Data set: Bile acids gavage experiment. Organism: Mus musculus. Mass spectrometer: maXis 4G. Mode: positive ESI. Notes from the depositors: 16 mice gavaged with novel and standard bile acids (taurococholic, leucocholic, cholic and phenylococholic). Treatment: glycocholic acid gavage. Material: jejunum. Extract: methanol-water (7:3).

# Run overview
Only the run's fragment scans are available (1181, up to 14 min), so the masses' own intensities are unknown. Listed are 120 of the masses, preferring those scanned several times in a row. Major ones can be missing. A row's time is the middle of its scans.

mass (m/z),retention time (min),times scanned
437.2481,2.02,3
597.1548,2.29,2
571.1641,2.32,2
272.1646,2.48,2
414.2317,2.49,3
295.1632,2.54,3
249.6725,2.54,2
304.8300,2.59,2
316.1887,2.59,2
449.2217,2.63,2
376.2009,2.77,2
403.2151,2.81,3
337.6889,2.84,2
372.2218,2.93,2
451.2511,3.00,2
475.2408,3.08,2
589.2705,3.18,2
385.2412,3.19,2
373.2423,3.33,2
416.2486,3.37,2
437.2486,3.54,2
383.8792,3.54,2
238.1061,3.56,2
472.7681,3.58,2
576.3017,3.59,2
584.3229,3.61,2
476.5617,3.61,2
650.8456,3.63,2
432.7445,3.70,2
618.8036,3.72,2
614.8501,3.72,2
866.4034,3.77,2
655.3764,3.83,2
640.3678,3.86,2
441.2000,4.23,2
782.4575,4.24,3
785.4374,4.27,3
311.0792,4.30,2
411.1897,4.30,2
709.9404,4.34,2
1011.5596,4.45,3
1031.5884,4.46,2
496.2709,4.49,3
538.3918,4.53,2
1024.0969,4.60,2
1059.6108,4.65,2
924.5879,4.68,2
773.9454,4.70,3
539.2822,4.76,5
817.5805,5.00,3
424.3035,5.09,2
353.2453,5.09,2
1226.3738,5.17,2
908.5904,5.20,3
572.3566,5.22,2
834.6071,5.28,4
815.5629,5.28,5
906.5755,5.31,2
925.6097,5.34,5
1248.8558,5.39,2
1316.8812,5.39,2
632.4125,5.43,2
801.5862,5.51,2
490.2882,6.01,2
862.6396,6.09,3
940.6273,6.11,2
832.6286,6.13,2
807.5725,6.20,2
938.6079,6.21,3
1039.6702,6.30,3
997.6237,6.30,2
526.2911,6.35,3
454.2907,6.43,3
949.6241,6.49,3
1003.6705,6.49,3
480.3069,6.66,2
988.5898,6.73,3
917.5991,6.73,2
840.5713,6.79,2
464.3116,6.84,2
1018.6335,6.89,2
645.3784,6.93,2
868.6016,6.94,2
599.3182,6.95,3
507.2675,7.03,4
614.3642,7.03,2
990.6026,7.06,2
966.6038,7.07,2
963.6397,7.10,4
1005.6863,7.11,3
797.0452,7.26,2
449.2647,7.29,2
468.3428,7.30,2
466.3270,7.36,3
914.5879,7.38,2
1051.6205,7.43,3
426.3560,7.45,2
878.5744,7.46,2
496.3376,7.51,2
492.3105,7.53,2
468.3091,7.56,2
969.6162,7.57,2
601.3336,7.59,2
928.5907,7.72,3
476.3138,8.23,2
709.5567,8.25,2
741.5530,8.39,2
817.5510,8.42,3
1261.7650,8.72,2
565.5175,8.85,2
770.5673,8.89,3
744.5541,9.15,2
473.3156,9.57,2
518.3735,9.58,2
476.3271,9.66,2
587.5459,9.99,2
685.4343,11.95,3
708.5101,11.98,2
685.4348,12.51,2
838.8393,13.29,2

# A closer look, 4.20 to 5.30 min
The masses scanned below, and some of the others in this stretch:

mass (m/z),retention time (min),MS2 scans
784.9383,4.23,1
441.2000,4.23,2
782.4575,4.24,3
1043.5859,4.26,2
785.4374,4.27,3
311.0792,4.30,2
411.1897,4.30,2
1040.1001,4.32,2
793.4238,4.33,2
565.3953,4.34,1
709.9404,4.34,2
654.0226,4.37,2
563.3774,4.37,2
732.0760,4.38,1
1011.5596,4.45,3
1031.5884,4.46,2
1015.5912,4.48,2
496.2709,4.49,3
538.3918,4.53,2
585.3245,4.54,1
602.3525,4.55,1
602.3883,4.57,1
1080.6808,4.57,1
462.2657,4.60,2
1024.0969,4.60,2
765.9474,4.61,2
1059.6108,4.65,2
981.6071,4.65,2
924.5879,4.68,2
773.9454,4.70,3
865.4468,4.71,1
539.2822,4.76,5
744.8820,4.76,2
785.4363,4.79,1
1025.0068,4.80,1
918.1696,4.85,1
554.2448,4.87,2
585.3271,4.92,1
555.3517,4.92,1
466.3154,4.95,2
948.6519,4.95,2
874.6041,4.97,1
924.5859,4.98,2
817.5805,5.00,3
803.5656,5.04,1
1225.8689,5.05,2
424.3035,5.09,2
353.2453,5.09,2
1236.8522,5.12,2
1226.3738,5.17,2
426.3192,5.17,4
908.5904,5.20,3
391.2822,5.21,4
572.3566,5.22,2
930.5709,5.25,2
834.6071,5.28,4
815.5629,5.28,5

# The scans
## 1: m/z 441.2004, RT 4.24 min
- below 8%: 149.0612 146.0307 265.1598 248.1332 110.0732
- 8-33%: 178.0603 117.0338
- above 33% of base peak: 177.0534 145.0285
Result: [M+H]+ of C24H28N2O6, probably Diferuloyl putrescine, COc1cc(C=CC(=O)NCCCCNC(=O)C=Cc2ccc(O)c(OC)c2)ccc1O.

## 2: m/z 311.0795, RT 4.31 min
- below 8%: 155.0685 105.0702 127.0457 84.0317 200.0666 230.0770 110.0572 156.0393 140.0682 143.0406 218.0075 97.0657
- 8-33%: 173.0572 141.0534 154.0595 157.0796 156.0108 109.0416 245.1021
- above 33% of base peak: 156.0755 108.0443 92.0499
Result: [M+H]+ of C12H14N4O4S, probably Sulfadimethoxine, COc1cc(NS(=O)(=O)c2ccc(N)cc2)nc(OC)n1.

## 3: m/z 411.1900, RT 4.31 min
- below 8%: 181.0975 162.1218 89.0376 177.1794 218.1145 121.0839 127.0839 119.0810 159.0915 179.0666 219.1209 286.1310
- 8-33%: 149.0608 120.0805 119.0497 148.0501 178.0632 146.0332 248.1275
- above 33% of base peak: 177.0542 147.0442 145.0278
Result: [M+H]+ of C23H26N2O5, probably COc1cc(C=CC(=O)NCCCCNC(=O)C=Cc2ccc(O)cc2)ccc1O.
Peaks:
248.1275 C14H18NO3+ (piece *CCCCNC(=O)C=Cc1ccc(O)c(OC)c1)
181.0975 C9H13N2O2+
178.0632 C10H10O3+•
177.0542 C10H9O3+ feruloyl acylium
147.0442 C9H7O2+ coumaroyl acylium
145.0278 C9H5O2+
120.0805 C8H10N+
119.0497 C8H7O+ (piece *C=Cc1ccc(O)cc1)
89.0376 C7H5+
Candidates for C23H26N2O5 [M+H]+, with the chance of each:
COc1cc(C=CC(=O)NCCCCNC(=O)C=Cc2ccc(O)cc2)ccc1O 77%
other 23%

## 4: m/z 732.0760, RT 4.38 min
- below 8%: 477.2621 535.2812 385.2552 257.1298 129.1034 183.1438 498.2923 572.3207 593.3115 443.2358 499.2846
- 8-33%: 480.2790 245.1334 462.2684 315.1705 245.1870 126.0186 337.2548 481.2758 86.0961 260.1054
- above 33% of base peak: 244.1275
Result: Fragments with one fitting formula: 126.0186 C5H4NO3+, 86.0961 C5H12N+. No formula scored well. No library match.

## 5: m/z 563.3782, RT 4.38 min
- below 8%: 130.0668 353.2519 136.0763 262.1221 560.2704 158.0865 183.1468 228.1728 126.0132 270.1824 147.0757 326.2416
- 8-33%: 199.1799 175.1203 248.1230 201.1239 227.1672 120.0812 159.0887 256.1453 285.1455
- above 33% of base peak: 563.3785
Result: Composition C30H51N4O6+; not identified further. Class: Steroids and steroid derivatives. A better scan would help confirm this.
Peaks:
563.3785 C30H51N4O6+ precursor
285.1455 C13H21N2O5+
262.1221 C18H16NO+
256.1453 C15H18N3O+
248.1230 C9H18N3O5+
227.1672 C16H21N+•
201.1239 C9H17N2O3+
199.1799 C11H23N2O+
147.0757 C5H11N2O3+
136.0763 C8H10NO+
120.0812 C8H10N+

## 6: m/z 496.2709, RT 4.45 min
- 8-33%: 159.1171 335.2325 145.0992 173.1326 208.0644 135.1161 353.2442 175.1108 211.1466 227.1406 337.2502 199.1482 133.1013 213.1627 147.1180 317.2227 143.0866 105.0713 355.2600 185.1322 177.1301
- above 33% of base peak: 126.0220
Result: Ion C26H42NO6S+, likely [M+H]+ of C26H41NO6S; structure open. Class: Steroids and steroid derivatives.
Peaks:
213.1627 C16H21+
208.0644 C7H14NO4S+
199.1482 C15H19+
185.1322 C14H17+
177.1301 C9H21OS+
175.1108 C12H15O+
173.1326 C13H17+
159.1171 C12H15+
135.1161 C10H15+
133.1013 C10H13+
126.0220 C2H8NO3S+

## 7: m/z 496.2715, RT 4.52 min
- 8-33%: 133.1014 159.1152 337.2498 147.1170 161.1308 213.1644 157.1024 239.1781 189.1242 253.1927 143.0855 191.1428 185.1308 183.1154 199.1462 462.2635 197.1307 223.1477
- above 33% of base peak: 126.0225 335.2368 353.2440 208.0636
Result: Best ion formula, uncertain: C26H42NO6S+. Class: Steroids and steroid derivatives. A better scan would help confirm this.
Peaks:
335.2368 C24H31O+
239.1781 C18H23+
223.1477 C17H19+
213.1644 C16H21+
208.0636 C7H14NO4S+
191.1428 C13H19O+
147.1170 C11H15+
143.0855 C11H11+
133.1014 C10H13+
126.0225 C2H8NO3S+

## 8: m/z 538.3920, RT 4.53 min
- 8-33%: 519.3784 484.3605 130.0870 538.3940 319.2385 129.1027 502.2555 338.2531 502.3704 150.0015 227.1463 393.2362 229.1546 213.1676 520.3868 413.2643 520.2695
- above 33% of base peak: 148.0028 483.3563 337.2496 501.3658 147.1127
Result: Fragments with one fitting formula: 147.1127 C6H15N2O2+, 130.0870 C6H12NO2+, 129.1027 C6H13N2O+. No formula scored well. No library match.

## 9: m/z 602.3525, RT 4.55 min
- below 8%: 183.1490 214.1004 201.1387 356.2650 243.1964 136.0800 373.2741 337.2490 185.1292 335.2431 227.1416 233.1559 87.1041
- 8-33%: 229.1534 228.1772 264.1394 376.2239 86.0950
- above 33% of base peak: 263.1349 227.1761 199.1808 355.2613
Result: Best ion formula, uncertain: C30H52NO11+. Another ion of the same compound would help confirm this. Some main peaks are unassigned, so the spectrum may be mixed.

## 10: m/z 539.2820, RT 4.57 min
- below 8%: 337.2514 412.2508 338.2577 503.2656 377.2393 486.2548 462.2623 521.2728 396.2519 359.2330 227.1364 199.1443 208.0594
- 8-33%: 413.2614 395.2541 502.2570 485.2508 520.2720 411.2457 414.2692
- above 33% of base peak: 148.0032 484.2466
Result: Tentatively Taurocholic acid, CC(CCC(=O)NCCS(=O)(=O)O)C1CCC2C3C(O)CC4CC(O)CCC4(C)C3CC(O)C12C or a related isomer (C26H45NO7S, [M+Na]+). What was isolated is the M+1 isotope of that ion.

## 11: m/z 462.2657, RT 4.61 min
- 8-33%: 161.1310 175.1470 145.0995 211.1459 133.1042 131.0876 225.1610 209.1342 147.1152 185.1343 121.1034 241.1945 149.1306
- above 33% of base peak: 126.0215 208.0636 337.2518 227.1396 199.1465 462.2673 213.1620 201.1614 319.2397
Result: Composition C26H40NO4S+; not identified further. Another ion of the same compound would help confirm this.

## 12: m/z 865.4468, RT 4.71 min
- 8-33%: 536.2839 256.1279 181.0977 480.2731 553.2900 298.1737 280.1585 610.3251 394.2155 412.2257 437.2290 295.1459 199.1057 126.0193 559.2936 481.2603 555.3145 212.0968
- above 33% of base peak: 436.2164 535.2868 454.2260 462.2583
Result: Fragments with one fitting formula: 126.0193 C5H4NO3+. No formula scored well. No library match.

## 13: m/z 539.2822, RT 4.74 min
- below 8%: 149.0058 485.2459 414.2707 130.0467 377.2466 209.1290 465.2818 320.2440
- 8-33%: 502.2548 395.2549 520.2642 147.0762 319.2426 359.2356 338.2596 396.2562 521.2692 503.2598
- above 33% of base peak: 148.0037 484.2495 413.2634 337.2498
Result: Best ion formula, uncertain: C26H45NNaO7S+. What was isolated is the M+1 isotope of that ion.

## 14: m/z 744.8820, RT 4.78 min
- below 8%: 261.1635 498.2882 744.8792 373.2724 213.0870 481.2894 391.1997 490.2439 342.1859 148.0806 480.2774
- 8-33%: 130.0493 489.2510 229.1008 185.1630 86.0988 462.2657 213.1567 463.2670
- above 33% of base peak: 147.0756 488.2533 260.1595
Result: Fragments with one fitting formula: 147.0756 C5H11N2O3+, 130.0493 C5H8NO3+. No formula scored well. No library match.

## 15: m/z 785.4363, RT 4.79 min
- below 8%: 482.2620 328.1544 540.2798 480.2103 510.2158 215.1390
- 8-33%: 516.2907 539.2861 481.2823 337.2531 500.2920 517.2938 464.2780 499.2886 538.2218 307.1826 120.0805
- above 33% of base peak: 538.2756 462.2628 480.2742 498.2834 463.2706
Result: Fragments with one fitting formula: 120.0805 C8H10N+. No formula scored well. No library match.

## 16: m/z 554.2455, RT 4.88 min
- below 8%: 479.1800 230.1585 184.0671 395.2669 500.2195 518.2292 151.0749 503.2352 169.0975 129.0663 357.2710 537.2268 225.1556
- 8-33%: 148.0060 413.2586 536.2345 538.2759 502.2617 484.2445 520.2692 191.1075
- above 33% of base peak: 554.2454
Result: Precursor loses 2 H2O to 518.2292. Formula candidates: C27H35F3N3O6+, score 0.11; C30H37FN3O4S+, score 0.10. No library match.

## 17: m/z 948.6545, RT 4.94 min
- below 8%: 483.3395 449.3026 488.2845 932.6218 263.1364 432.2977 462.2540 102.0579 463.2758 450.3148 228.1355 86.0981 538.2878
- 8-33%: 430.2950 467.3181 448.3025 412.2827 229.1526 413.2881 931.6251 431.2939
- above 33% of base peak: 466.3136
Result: [2M+NH4]+ of C26H43NO6, probably glycocholic acid, CC(CCC(=O)NCC(=O)O)C1CCC2C3C(O)CC4CC(O)CCC4(C)C3CC(O)C12C. Class: Steroids and steroid derivatives. Another ion of the same compound would help confirm this.
Peaks:
932.6218 C51H86N3O12+ (CH4 lost)
931.6251 C52H87N2O12+ (NH3 lost)
431.2939 C30H39O2+
430.2950 C26H40NO4+

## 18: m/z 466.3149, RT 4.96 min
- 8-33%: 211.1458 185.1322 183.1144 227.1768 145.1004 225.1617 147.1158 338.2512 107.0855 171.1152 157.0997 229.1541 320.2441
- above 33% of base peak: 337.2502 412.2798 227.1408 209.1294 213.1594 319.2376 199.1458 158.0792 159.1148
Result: Appears at about the same time as scan 17, and together they fit one molecule, C26H43NO6, as [2M+NH4]+ there and [M+H]+ here. Level 2: glycocholic acid | C26H43NO6 | [M+H]+ | CC(CCC(=O)NCC(=O)O)C1CCC2C3C(O)CC4CC(O)CCC4(C)C3CC(O)C12C. Compound class: Lipids and lipid-like molecules > Steroids and steroid derivatives.
Peaks:
412.2798 C23H40O6+•
320.2441 C16H34NO5+ (C10H10O lost)
185.1322 C14H17+
147.1158 C11H15+
145.1004 C11H13+
107.0855 C8H11+

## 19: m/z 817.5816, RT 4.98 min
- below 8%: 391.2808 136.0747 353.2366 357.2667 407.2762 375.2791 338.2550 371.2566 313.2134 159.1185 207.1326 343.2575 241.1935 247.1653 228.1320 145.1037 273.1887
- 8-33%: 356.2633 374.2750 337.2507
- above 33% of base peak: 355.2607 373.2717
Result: Composition C48H81O10+; not identified further. A better scan would help confirm this.

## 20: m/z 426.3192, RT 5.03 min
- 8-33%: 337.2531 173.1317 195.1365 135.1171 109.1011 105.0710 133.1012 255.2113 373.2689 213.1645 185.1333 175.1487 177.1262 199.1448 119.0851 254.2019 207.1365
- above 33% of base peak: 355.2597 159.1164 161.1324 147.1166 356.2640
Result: Composition C24H44NO5+; not identified further.

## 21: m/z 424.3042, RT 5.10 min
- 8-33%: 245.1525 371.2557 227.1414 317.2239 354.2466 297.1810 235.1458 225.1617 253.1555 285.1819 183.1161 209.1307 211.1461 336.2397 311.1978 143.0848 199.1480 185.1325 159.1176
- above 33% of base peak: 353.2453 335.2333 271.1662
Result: Composition C24H42NO5+; not identified further. A better scan would help confirm this.

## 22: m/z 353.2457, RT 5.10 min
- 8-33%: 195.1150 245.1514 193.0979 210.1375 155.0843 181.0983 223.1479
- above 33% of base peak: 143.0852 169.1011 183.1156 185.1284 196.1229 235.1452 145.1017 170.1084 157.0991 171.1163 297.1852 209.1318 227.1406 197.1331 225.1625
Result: Composition C24H33O2+; not identified further. Class: Steroids and steroid derivatives.
Peaks:
297.1852 C20H25O2+ (C4H8 lost)
225.1625 C17H21+ (C7H12O2 lost)
223.1479 C17H19+ (C7H14O2 lost)
209.1318 C16H17+ (C8H16O2 lost)
197.1331 C15H17+ (C9H16O2 lost)
183.1156 C14H15+ (C10H18O2 lost)
171.1163 C13H15+ (C11H18O2 lost)
170.1084 C13H14+•
169.1011 C13H13+ (C11H20O2 lost)
145.1017 C11H13+
143.0852 C11H11+

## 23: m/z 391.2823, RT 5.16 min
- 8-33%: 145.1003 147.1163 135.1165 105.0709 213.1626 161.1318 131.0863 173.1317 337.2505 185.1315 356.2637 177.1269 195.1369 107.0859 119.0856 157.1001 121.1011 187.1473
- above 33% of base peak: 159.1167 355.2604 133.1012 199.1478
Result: Composition C24H39O4+; not identified further. Class: Steroids and steroid derivatives.
Peaks:
337.2505 C24H33O+ (3 H2O lost)
213.1626 C16H21+ (C8H18O4 lost)
199.1478 C15H19+ (C9H20O4 lost)
195.1369 C12H19O2+ (C12H20O2 lost)
187.1473 C14H19+
185.1315 C14H17+
177.1269 C12H17O+
173.1317 C13H17+
161.1318 C12H17+
159.1167 C12H15+
147.1163 C11H15+
145.1003 C11H13+
135.1165 C10H15+
133.1012 C10H13+
131.0863 C10H11+
121.1011 C9H13+
119.0856 C9H11+
107.0859 C8H11+
105.0709 C8H9+

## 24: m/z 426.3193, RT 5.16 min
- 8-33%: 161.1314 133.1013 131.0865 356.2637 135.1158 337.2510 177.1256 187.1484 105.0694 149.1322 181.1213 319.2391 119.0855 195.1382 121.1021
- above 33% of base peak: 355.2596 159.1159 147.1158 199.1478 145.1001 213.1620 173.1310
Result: Composition C24H44NO5+; not identified further. Class: Steroids and steroid derivatives.
Peaks:
337.2510 C24H33O+
199.1478 C15H19+
195.1382 C12H19O2+
187.1484 C14H19+
181.1213 C11H17O2+
161.1314 C12H17+
159.1159 C12H15+
149.1322 C11H17+
147.1158 C11H15+
135.1158 C10H15+
133.1013 C10H13+
131.0865 C10H11+
121.1021 C9H13+
119.0855 C9H11+
105.0694 C8H9+

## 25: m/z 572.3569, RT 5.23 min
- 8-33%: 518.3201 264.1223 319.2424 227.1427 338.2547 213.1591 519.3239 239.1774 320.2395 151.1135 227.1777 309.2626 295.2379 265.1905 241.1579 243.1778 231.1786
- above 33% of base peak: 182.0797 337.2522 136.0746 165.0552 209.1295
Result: [M+H]+ of C33H49NO7. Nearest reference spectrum Tyr-CA, CC(CCC(=O)NC(Cc1ccc(O)cc1)C(=O)O)C1CCC2C3C(O)CC4CC(O)CCC4(C)C3CC(O)C12C; the fit is partial, so an isomer is as likely.
Peaks:
337.2522 C24H33O+
319.2424 C24H31+
264.1223 C14H18NO4+
241.1579 C17H21O+
227.1427 C16H19O+
165.0552 C9H9O3+
136.0746 C8H10NO+

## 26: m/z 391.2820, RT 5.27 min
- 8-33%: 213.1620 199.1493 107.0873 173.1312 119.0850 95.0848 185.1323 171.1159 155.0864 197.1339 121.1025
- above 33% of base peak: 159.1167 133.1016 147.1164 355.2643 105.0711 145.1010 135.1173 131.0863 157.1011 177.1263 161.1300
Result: Composition C24H39O4+; not identified further. Class: Steroids and steroid derivatives.
Peaks:
355.2643 C24H35O2+ (2 H2O lost)
199.1493 C15H19+ (C9H20O4 lost)
185.1323 C14H17+
177.1263 C12H17O+
171.1159 C13H15+
159.1167 C12H15+
157.1011 C12H13+
155.0864 C12H11+
147.1164 C11H15+
145.1010 C11H13+
135.1173 C10H15+
133.1016 C10H13+
131.0863 C10H11+
119.0850 C9H11+
95.0848 C7H11+

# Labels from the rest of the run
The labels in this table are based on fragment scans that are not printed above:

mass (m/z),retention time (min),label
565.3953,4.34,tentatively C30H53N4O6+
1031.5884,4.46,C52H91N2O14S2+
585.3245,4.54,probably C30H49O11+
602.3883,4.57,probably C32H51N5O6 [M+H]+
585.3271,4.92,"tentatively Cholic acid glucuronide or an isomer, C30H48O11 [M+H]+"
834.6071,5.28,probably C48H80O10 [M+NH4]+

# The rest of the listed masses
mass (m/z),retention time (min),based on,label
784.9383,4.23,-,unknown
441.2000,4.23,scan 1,"likely Diferuloyl putrescine, C24H28N2O6 [M+H]+"
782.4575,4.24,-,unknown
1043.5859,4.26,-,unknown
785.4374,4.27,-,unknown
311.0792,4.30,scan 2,"likely Sulfadimethoxine, C12H14N4O4S [M+H]+, often an added standard"
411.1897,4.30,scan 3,"likely COc1cc(C=CC(=O)NCCCCNC(=O)C=Cc2ccc(O)cc2)ccc1O, C23H26N2O5 [M+H]+"
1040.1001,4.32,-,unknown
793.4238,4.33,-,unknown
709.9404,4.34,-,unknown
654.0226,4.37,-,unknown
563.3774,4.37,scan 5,probably C30H51N4O6+
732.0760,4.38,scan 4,unknown
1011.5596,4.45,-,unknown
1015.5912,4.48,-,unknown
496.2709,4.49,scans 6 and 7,probably C26H41NO6S [M+H]+
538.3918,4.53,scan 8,unknown
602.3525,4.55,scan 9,tentatively C30H52NO11+ (the spectrum may be mixed)
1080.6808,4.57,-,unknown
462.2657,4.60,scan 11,probably C26H40NO4S+
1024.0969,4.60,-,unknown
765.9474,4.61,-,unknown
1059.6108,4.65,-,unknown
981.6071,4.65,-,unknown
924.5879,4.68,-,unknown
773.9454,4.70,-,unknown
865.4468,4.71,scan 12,unknown
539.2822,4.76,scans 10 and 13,perhaps an isotope peak of C26H45NNaO7S+
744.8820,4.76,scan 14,unknown
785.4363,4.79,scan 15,unknown
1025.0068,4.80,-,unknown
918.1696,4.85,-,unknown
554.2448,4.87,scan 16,unknown
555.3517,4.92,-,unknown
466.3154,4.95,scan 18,"putatively glycocholic acid, C26H43NO6 [M+H]+"
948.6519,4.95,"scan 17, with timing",probably [2M+NH4]+ of the molecule that gives 466.3154 (putatively glycocholic acid)
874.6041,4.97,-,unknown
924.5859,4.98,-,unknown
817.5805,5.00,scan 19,probably C48H81O10+
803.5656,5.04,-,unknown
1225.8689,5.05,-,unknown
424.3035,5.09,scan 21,probably C24H42NO5+
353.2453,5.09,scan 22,C24H33O2+
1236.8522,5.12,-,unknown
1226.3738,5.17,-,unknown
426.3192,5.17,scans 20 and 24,probably C24H44NO5+
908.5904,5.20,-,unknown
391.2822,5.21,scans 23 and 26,C24H39O4+
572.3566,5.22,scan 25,"tentatively Tyr-CA or an isomer, C33H49NO7 [M+H]+"
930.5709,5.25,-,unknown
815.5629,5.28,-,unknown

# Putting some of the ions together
- At 4.95 min, 2 masses probably come from one molecule, putatively glycocholic acid (C26H43NO6): 466.3154 [M+H]+ and 948.6519 [2M+NH4]+.